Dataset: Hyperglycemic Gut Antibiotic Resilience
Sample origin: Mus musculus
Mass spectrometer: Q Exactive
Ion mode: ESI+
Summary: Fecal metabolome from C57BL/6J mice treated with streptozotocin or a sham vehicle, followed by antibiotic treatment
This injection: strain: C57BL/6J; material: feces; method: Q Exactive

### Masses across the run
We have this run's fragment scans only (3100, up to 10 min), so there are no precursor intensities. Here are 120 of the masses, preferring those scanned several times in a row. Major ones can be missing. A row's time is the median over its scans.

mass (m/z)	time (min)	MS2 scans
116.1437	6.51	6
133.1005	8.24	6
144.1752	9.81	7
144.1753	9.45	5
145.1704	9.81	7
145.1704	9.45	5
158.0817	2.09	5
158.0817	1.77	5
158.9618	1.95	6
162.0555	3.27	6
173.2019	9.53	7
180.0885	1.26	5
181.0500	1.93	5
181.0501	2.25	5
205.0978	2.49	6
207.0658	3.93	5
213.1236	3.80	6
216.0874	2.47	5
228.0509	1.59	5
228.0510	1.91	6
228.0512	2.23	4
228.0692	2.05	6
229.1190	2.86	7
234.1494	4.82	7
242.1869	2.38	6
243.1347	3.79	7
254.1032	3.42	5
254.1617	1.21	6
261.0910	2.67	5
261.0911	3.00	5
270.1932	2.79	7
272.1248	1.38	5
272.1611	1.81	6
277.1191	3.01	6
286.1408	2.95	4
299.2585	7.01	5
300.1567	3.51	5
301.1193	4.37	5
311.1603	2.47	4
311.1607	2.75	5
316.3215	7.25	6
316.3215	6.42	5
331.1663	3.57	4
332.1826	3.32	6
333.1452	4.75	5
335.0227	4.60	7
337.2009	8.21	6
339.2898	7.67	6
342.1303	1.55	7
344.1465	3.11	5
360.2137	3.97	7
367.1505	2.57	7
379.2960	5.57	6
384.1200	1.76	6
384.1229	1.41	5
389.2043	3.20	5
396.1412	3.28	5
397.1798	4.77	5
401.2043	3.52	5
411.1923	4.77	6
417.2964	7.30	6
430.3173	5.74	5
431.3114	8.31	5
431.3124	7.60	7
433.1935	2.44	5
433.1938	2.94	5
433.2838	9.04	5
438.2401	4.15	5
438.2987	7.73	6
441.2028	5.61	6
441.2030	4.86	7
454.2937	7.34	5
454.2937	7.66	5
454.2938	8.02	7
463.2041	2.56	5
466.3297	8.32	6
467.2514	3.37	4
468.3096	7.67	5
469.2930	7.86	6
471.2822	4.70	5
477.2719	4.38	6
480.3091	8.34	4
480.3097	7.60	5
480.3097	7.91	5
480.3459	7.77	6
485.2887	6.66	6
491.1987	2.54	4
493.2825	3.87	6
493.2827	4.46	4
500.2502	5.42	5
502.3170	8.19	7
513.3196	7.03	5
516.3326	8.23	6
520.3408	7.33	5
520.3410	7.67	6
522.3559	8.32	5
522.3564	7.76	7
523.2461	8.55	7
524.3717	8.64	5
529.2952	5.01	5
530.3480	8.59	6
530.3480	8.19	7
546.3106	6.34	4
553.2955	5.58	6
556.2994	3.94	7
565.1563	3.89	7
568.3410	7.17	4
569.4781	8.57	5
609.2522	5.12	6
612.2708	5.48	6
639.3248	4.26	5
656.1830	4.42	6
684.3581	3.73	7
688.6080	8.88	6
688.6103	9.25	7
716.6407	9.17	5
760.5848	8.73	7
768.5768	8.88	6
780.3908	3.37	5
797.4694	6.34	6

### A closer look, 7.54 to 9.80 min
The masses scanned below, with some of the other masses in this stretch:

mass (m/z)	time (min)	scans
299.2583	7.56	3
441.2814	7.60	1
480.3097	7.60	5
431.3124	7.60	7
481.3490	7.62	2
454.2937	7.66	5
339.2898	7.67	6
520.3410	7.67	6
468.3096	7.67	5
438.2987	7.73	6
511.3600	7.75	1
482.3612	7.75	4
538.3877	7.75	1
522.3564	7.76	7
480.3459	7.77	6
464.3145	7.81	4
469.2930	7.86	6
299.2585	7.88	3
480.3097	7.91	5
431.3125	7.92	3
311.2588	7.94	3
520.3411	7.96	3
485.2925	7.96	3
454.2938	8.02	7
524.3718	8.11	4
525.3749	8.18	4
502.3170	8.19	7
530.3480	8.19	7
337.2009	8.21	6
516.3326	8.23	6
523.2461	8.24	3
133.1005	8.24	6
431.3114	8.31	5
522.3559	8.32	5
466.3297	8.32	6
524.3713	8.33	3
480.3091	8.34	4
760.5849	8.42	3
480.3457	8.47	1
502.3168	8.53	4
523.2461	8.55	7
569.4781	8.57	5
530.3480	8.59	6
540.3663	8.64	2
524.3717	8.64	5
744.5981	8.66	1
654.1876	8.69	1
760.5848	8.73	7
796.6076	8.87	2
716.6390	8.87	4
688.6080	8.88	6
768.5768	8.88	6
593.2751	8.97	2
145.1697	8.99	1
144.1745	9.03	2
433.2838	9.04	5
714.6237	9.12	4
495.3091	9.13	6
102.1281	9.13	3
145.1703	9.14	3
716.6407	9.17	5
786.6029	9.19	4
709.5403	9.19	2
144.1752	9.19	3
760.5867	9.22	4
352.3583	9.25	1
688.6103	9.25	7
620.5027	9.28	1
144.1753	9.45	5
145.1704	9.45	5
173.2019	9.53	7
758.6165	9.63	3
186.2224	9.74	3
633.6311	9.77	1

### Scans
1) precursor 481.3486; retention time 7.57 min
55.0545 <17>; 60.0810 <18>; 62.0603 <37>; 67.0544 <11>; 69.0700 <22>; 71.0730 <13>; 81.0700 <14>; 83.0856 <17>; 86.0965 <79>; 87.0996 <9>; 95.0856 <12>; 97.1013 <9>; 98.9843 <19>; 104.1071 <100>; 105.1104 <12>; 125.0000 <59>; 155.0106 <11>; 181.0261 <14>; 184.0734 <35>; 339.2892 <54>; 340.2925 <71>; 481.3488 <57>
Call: Ion C24H51NO6P+, likely [M+H]+ of C24H50NO6P; structure open. Likely class: Glycerophospholipids. What was isolated is the M+1 isotope of that ion.

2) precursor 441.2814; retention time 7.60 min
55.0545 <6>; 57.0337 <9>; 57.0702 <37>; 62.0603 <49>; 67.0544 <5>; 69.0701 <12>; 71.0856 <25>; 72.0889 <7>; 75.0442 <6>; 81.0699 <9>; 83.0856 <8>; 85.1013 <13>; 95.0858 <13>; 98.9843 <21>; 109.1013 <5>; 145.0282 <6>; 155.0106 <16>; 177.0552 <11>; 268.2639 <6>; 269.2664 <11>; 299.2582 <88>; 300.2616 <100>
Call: Losses from the precursor: C2H8NO4P to 300.2616. By mass alone: 95.0858 C7H11+, 85.1013 C6H13+, 71.0856 C5H11+, 62.0603 C2H8NO+, 57.0702 C4H9+. No confident formula. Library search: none.

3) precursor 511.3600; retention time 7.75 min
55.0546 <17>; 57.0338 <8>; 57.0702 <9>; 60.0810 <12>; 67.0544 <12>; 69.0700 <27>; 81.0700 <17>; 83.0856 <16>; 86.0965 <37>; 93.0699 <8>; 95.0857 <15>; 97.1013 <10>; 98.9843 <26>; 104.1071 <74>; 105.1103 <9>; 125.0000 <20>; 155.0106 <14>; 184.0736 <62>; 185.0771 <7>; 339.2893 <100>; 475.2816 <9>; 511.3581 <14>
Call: By mass alone: 104.1071 C5H14NO+, 86.0965 C5H12N+, 81.0700 C6H9+, 69.0700 C5H9+, 55.0546 C4H7+. No confident formula. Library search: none.

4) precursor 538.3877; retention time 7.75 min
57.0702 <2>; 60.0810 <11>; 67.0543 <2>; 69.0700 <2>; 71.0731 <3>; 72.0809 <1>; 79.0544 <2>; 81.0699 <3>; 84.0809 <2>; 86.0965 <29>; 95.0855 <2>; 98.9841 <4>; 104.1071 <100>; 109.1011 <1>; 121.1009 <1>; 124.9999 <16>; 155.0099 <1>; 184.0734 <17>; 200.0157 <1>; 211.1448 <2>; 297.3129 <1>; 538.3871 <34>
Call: Assigned ions: 184.0734 C5H15NO4P+, 104.1071 C5H14NO+, 86.0965 C5H12N+. Ion C27H57NO7P+, likely [M+H]+ of C27H56NO7P; structure open. Likely class: Glycerophospholipids.

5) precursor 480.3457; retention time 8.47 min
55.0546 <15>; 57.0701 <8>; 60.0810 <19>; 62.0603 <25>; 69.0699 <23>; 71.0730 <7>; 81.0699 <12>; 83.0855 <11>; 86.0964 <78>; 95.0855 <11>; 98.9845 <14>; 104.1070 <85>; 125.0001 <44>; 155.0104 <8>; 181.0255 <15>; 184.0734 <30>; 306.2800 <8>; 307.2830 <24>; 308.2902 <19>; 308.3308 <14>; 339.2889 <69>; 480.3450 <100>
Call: Probably LPC O-16:1, C24H50NO6P, as [M+H]+.

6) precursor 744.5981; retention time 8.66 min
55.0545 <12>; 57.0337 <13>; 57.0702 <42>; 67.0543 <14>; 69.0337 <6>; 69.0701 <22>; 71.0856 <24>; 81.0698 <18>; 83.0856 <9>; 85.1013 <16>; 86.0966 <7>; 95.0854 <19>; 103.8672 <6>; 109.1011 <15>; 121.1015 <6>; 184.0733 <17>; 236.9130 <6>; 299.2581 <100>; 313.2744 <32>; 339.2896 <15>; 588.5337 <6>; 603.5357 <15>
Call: By mass alone: 95.0854 C7H11+, 81.0698 C6H9+, 71.0856 C5H11+, 69.0701 C5H9+, 57.0702 C4H9+. Formula candidates: C42H82NO9+, score 0.54. If right, neutral C42H81NO9, [M+H]+. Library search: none.

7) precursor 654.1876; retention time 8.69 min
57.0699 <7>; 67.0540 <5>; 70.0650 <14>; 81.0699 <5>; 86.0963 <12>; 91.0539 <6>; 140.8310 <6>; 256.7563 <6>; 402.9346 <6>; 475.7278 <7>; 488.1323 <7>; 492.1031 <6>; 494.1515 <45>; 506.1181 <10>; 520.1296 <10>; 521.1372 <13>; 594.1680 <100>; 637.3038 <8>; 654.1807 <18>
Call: Losses from the precursor: C2H4O2 to 594.1680. By mass alone: 91.0539 C7H7+, 86.0963 C5H12N+, 81.0699 C6H9+, 70.0650 C4H8N+, 57.0699 C4H9+. No confident formula. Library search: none.

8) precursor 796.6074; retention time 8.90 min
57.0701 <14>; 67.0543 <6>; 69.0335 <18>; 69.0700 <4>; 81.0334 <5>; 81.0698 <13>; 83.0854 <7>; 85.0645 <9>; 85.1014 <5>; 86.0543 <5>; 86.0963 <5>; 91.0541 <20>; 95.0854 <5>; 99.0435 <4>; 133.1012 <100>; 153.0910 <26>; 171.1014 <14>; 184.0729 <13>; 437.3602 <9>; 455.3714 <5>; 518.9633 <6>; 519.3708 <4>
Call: By mass alone: 133.1012 C10H13+, 91.0541 C7H7+, 81.0698 C6H9+, 69.0335 C4H5O+, 57.0701 C4H9+. No confident formula. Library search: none.

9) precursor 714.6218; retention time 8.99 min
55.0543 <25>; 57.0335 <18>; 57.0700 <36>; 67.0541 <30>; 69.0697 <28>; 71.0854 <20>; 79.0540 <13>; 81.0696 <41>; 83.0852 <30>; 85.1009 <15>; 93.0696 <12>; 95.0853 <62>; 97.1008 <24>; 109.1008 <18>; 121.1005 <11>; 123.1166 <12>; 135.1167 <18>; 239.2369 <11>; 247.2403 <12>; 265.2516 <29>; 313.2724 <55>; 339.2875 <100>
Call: Assigned ions: 95.0853 C7H11+, 83.0852 C6H11+, 81.0696 C6H9+, 57.0700 C4H9+. Best ion formula, uncertain: C42H84NO7+.

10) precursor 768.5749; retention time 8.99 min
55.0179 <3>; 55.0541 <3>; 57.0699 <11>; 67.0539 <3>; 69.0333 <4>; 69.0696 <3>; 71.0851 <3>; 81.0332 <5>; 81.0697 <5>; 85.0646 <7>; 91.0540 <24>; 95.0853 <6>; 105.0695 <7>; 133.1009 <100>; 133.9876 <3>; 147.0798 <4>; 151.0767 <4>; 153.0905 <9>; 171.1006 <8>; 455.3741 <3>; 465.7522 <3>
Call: Assigned ions: 133.1009 C10H13+, 91.0540 C7H7+, 57.0699 C4H9+. Ion C47H78NO7+, likely [M+NH4]+ of C47H74O7; structure open.
Chance of each structure for C47H74O7 [M+NH4]+: CCCCCCCCCCCCCCCCCC(=O)OCC(O)C1OC(c2ccc(CCC)cc2)OC2C(CCC)OC(c3ccc(CCC)cc3)OC12 (in silico), p=0.08; CCCCCCCCCCCCCCCCCC(=O)OC(CO)C1OC(c2ccc(CCC)cc2)OC2C(CCC)OC(c3ccc(CCC)cc3)OC12 (in silico), p=0.05; other, p=0.87

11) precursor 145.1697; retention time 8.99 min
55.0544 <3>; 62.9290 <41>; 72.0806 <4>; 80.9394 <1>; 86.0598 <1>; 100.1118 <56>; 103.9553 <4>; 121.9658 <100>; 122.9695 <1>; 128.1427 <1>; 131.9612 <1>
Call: Losses from the precursor: C2H7N to 100.1118. Ion C8H21N2+, likely [M+H]+ of C8H20N2; structure open. Some main peaks are unassigned, so the spectrum may be mixed.

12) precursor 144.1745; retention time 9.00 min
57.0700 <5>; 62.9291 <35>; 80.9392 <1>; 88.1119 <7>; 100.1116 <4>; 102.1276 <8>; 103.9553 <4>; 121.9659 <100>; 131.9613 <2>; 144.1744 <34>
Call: Best ion formula, uncertain: C9H22N+. Some main peaks are unassigned, so the spectrum may be mixed.

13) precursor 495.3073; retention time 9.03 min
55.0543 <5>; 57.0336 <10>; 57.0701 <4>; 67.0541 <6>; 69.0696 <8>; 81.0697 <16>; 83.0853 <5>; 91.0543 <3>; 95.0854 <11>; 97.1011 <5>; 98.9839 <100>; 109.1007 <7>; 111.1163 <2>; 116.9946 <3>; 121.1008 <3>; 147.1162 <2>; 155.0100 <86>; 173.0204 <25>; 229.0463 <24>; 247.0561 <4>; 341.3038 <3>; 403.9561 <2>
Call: Ion C24H48O8P+, likely [M+H]+ of C24H47O8P; structure open. Likely class: Glycerophospholipids.

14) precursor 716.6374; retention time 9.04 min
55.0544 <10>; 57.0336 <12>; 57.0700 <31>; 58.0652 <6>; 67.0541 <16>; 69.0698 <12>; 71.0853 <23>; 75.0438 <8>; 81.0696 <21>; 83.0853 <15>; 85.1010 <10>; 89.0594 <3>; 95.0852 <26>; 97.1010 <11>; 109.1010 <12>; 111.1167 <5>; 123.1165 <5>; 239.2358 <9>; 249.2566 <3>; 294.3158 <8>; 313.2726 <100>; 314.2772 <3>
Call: By mass alone: 95.0852 C7H11+, 81.0696 C6H9+, 71.0853 C5H11+, 67.0541 C5H7+, 57.0700 C4H9+. No confident formula. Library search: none.

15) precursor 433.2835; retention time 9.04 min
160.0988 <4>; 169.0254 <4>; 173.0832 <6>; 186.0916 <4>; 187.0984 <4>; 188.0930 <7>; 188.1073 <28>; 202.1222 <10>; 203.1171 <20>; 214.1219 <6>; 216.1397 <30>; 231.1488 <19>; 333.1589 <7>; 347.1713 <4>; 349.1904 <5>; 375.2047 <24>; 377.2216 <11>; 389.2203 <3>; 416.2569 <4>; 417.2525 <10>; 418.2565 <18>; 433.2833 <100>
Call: Losses from the precursor: NH3 to 416.2569, C4H8 to 377.2216. The ion is C28H37N2O2+. Likely class: Quinolines and derivatives.

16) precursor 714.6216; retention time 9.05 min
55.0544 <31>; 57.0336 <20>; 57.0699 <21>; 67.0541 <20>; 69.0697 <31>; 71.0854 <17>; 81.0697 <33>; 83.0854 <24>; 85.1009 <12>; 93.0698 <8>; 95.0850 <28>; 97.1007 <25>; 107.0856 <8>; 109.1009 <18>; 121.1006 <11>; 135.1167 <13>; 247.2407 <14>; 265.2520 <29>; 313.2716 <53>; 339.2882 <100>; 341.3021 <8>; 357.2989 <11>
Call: Tentatively CCCCCCCCC=CCCCCCCCC(=O)OCC(COC(=O)CCCCCCCCCCCCCCCCC)OCC(O)CO or a related isomer (C42H80O7, [M+NH4]+).

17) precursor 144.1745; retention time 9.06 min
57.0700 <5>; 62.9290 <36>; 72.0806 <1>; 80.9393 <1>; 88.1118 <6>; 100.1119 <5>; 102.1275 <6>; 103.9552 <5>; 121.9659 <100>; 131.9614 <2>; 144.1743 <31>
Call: Best ion formula, uncertain: C9H22N+. Some main peaks are unassigned, so the spectrum may be mixed.

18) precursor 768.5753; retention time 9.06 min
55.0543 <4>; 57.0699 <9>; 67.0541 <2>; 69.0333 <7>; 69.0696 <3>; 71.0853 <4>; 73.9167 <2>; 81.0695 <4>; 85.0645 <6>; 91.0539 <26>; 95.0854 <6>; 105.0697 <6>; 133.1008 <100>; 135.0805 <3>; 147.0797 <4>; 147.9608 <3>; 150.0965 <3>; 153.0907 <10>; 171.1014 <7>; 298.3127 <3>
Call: Ion C47H78NO7+, likely [M+NH4]+ of C47H74O7; structure open.
Chance of each structure for C47H74O7 [M+NH4]+: CCCCCCCCCCCCCCCCCC(=O)OCC(O)C1OC(c2ccc(CCC)cc2)OC2C(CCC)OC(c3ccc(CCC)cc3)OC12 (in silico), p=0.08; CCCCCCCCCCCCCCCCCC(=O)OC(CO)C1OC(c2ccc(CCC)cc2)OC2C(CCC)OC(c3ccc(CCC)cc3)OC12 (in silico), p=0.05; other, p=0.87

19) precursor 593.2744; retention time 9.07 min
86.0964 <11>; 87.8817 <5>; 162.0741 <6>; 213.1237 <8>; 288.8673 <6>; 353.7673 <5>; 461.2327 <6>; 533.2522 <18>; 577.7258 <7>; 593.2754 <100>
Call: Losses from the precursor: C2H4O2 to 533.2522, C5H8O4 to 461.2327. Best ion formula, uncertain: C35H37N4O5+. This scan alone may not settle the call.

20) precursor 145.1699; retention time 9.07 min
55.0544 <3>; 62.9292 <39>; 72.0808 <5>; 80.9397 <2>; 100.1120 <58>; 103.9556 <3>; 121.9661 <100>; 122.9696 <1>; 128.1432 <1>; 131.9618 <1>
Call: Losses from the precursor: C2H7N to 100.1120. Ion C8H21N2+, likely [M+H]+ of C8H20N2; structure open. Some main peaks are unassigned, so the spectrum may be mixed.

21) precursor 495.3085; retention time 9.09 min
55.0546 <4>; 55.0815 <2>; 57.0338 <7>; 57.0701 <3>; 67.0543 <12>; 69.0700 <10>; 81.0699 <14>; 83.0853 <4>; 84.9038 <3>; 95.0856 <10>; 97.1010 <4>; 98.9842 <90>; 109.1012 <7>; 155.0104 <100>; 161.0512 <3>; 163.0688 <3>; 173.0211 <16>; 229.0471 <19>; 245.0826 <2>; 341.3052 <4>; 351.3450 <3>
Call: Assigned product ions: 155.0104 C3H8O5P+, 98.9842 H4O4P+. Ion C24H48O8P+, likely [M+H]+ of C24H47O8P; structure open. Likely class: Glycerophospholipids.

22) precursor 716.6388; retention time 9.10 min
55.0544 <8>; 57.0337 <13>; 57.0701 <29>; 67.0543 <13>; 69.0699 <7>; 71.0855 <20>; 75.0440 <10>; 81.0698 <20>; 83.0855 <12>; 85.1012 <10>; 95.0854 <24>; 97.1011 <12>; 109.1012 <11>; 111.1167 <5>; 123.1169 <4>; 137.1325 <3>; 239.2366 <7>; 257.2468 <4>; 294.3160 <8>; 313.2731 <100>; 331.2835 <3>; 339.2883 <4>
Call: By mass alone: 95.0854 C7H11+, 81.0698 C6H9+, 71.0855 C5H11+, 67.0543 C5H7+, 57.0701 C4H9+. Formula candidates: C42H86NO7+, score 0.35. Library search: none.

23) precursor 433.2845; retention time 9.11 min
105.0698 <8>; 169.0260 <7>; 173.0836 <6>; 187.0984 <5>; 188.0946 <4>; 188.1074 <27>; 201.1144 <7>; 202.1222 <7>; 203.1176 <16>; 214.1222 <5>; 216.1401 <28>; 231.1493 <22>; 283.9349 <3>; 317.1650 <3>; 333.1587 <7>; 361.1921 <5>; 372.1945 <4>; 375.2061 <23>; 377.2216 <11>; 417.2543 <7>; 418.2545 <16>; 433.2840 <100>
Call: Losses from the precursor: C4H8 to 377.2216. The ion is C28H37N2O2+. Likely class: Quinolines and derivatives.

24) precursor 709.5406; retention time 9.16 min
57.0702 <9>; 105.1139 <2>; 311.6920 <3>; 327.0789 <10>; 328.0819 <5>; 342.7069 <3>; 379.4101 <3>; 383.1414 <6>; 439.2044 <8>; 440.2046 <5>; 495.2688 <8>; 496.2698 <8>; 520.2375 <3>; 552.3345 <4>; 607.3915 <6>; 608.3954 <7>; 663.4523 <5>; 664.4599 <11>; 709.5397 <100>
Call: Best ion formula, uncertain: C40H78KO7+. This ion alone may not settle the call.

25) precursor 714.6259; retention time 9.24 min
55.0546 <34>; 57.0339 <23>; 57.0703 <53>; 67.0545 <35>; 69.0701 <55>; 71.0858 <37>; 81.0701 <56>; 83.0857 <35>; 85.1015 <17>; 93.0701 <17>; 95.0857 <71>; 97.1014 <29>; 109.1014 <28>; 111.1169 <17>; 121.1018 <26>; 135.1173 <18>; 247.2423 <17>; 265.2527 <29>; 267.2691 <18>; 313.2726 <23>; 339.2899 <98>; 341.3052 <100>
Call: Best ion formula, uncertain: C42H84NO7+.

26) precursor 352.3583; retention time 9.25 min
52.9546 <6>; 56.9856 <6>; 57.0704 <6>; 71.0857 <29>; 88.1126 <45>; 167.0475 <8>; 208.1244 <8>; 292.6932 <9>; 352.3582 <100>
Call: Likely amylamine-C18:1, CCCCCCCCC=CCCCCCCCC(=O)NCCCCC or a close isomer (C23H45NO, [M+H]+).
Chance of each structure for C23H45NO [M+H]+: amylamine-C18:1, CCCCCCCCC=CCCCCCCCC(=O)NCCCCC, p=0.33; other, p=0.67

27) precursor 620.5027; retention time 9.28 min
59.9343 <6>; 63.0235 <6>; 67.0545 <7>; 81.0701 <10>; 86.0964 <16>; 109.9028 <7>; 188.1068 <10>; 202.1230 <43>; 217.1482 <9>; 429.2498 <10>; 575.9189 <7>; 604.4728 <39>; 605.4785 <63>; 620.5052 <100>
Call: By mass alone: 86.0964 C5H12N+, 81.0701 C6H9+, 67.0545 C5H7+, 63.0235 C5H3+. Formula candidates: C34H71NO6P+, score 0.73; C41H66NO3+, score 0.26. If right, neutral C34H70NO6P, [M+H]+. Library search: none.

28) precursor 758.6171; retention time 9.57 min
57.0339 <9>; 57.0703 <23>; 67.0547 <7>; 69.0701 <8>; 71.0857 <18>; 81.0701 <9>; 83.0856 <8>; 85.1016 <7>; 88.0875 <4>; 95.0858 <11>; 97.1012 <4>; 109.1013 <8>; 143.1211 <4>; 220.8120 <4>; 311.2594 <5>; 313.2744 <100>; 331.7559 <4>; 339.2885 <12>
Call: By mass alone: 95.0858 C7H11+, 81.0701 C6H9+, 71.0857 C5H11+, 57.0703 C4H9+, 57.0339 C3H5O+. Formula candidates: C43H84NO9+, score 0.64. If right, neutral C43H83NO9, [M+H]+. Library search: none.

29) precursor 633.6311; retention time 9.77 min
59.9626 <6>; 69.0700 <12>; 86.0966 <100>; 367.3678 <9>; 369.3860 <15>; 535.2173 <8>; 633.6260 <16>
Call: Ion C41H81N2O2+, likely [M+H]+ of C41H80N2O2; structure open.
Chance of each structure for C41H80N2O2 [M+H]+: CCCCCCCCC=CCCCCCCCC(=O)NCCCCCNC(=O)CCCCCCCCCCCCCCCCC (in silico), p=0.20; other, p=0.80

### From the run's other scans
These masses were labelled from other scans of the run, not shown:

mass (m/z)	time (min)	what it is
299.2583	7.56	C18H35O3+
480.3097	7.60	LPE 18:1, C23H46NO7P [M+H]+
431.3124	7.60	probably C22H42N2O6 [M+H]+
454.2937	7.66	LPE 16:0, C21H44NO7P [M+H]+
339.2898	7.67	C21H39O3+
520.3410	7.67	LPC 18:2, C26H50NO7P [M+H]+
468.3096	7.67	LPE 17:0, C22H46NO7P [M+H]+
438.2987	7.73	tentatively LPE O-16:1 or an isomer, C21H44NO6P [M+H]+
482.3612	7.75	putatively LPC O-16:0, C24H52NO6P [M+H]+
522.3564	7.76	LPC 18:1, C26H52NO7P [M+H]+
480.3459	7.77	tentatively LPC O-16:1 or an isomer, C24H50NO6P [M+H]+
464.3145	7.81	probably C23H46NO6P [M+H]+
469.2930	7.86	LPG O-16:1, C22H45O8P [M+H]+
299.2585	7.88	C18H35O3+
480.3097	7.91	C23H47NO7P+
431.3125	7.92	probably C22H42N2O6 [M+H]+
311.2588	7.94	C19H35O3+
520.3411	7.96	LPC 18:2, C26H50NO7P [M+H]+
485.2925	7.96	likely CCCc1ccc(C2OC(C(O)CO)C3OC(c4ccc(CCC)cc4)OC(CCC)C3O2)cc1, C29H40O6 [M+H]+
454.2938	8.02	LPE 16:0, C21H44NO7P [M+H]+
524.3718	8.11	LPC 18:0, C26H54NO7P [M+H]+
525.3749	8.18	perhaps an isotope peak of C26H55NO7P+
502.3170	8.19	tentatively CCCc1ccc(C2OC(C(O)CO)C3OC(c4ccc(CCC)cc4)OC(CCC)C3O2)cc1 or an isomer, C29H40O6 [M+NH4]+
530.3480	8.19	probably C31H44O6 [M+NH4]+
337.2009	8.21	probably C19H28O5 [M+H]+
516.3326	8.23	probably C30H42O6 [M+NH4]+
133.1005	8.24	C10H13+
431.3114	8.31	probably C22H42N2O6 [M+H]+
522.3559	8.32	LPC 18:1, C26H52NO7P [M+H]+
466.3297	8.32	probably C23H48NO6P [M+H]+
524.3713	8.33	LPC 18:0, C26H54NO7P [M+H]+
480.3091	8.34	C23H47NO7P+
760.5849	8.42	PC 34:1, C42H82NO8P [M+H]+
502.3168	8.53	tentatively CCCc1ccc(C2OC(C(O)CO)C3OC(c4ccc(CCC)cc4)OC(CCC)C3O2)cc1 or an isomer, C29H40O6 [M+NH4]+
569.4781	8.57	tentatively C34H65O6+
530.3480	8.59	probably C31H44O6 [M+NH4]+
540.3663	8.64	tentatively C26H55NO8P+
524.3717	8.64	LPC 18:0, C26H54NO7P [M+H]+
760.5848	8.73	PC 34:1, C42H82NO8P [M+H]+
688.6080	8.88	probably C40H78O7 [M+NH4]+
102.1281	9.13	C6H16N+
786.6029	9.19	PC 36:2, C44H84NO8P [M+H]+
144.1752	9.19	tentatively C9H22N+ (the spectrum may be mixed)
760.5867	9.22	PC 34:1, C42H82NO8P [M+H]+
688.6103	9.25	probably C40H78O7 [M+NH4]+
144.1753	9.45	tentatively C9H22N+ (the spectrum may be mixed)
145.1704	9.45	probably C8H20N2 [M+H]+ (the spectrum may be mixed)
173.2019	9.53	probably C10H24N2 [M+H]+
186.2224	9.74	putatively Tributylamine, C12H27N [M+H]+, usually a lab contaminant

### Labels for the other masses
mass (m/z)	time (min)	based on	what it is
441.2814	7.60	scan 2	unknown
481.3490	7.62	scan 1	perhaps an isotope peak of C24H51NO6P+
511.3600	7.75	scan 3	unknown
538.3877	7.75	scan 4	probably C27H56NO7P [M+H]+
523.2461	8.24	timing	probably [M+K]+ of the molecule that gives 502.3170 (C29H40O6)
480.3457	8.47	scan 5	likely LPC O-16:1, C24H50NO6P [M+H]+
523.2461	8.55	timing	probably [M+K]+ of the molecule that gives 502.3168 (C29H40O6)
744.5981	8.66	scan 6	unknown
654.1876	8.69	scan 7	unknown
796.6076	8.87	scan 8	unknown
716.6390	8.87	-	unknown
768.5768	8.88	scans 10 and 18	probably C47H74O7 [M+NH4]+
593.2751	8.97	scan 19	tentatively C35H37N4O5+
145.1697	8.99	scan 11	probably C8H20N2 [M+H]+ (the spectrum may be mixed)
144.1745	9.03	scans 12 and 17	tentatively C9H22N+ (the spectrum may be mixed)
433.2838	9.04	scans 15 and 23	C28H37N2O2+
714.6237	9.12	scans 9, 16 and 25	tentatively CCCCCCCCC=CCCCCCCCC(=O)OCC(COC(=O)CCCCCCCCCCCCCCCCC)OCC(O)CO or an isomer, C42H80O7 [M+NH4]+
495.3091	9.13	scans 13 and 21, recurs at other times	probably C24H47O8P [M+H]+ (perhaps background, or a peak's tail)
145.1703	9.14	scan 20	probably C8H20N2 [M+H]+ (the spectrum may be mixed)
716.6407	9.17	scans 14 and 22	unknown
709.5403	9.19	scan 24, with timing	probably [M+K]+ of the molecule that gives 688.6103 (C40H78O7)
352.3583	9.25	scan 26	likely amylamine-C18:1 or an isomer, C23H45NO [M+H]+, usually a lab contaminant
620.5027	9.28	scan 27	unknown
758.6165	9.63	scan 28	unknown
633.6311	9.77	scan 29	probably C41H80N2O2 [M+H]+

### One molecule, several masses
- At 8.19 min, 2 masses probably come from one molecule, tentatively CCCc1ccc(C2OC(C(O)CO)C3OC(c4ccc(CCC)cc4)OC(CCC)C3O2)cc1 or an isomer (C29H40O6): 502.3170 [M+NH4]+ and 523.2461 [M+K]+.
- At 8.53 min, 2 masses probably come from one molecule, tentatively CCCc1ccc(C2OC(C(O)CO)C3OC(c4ccc(CCC)cc4)OC(CCC)C3O2)cc1 or an isomer (C29H40O6): 502.3168 [M+NH4]+ and 523.2461 [M+K]+.
- At 9.25 min, 2 masses probably come from one molecule, C40H78O7: 688.6103 [M+NH4]+ and 709.5403 [M+K]+.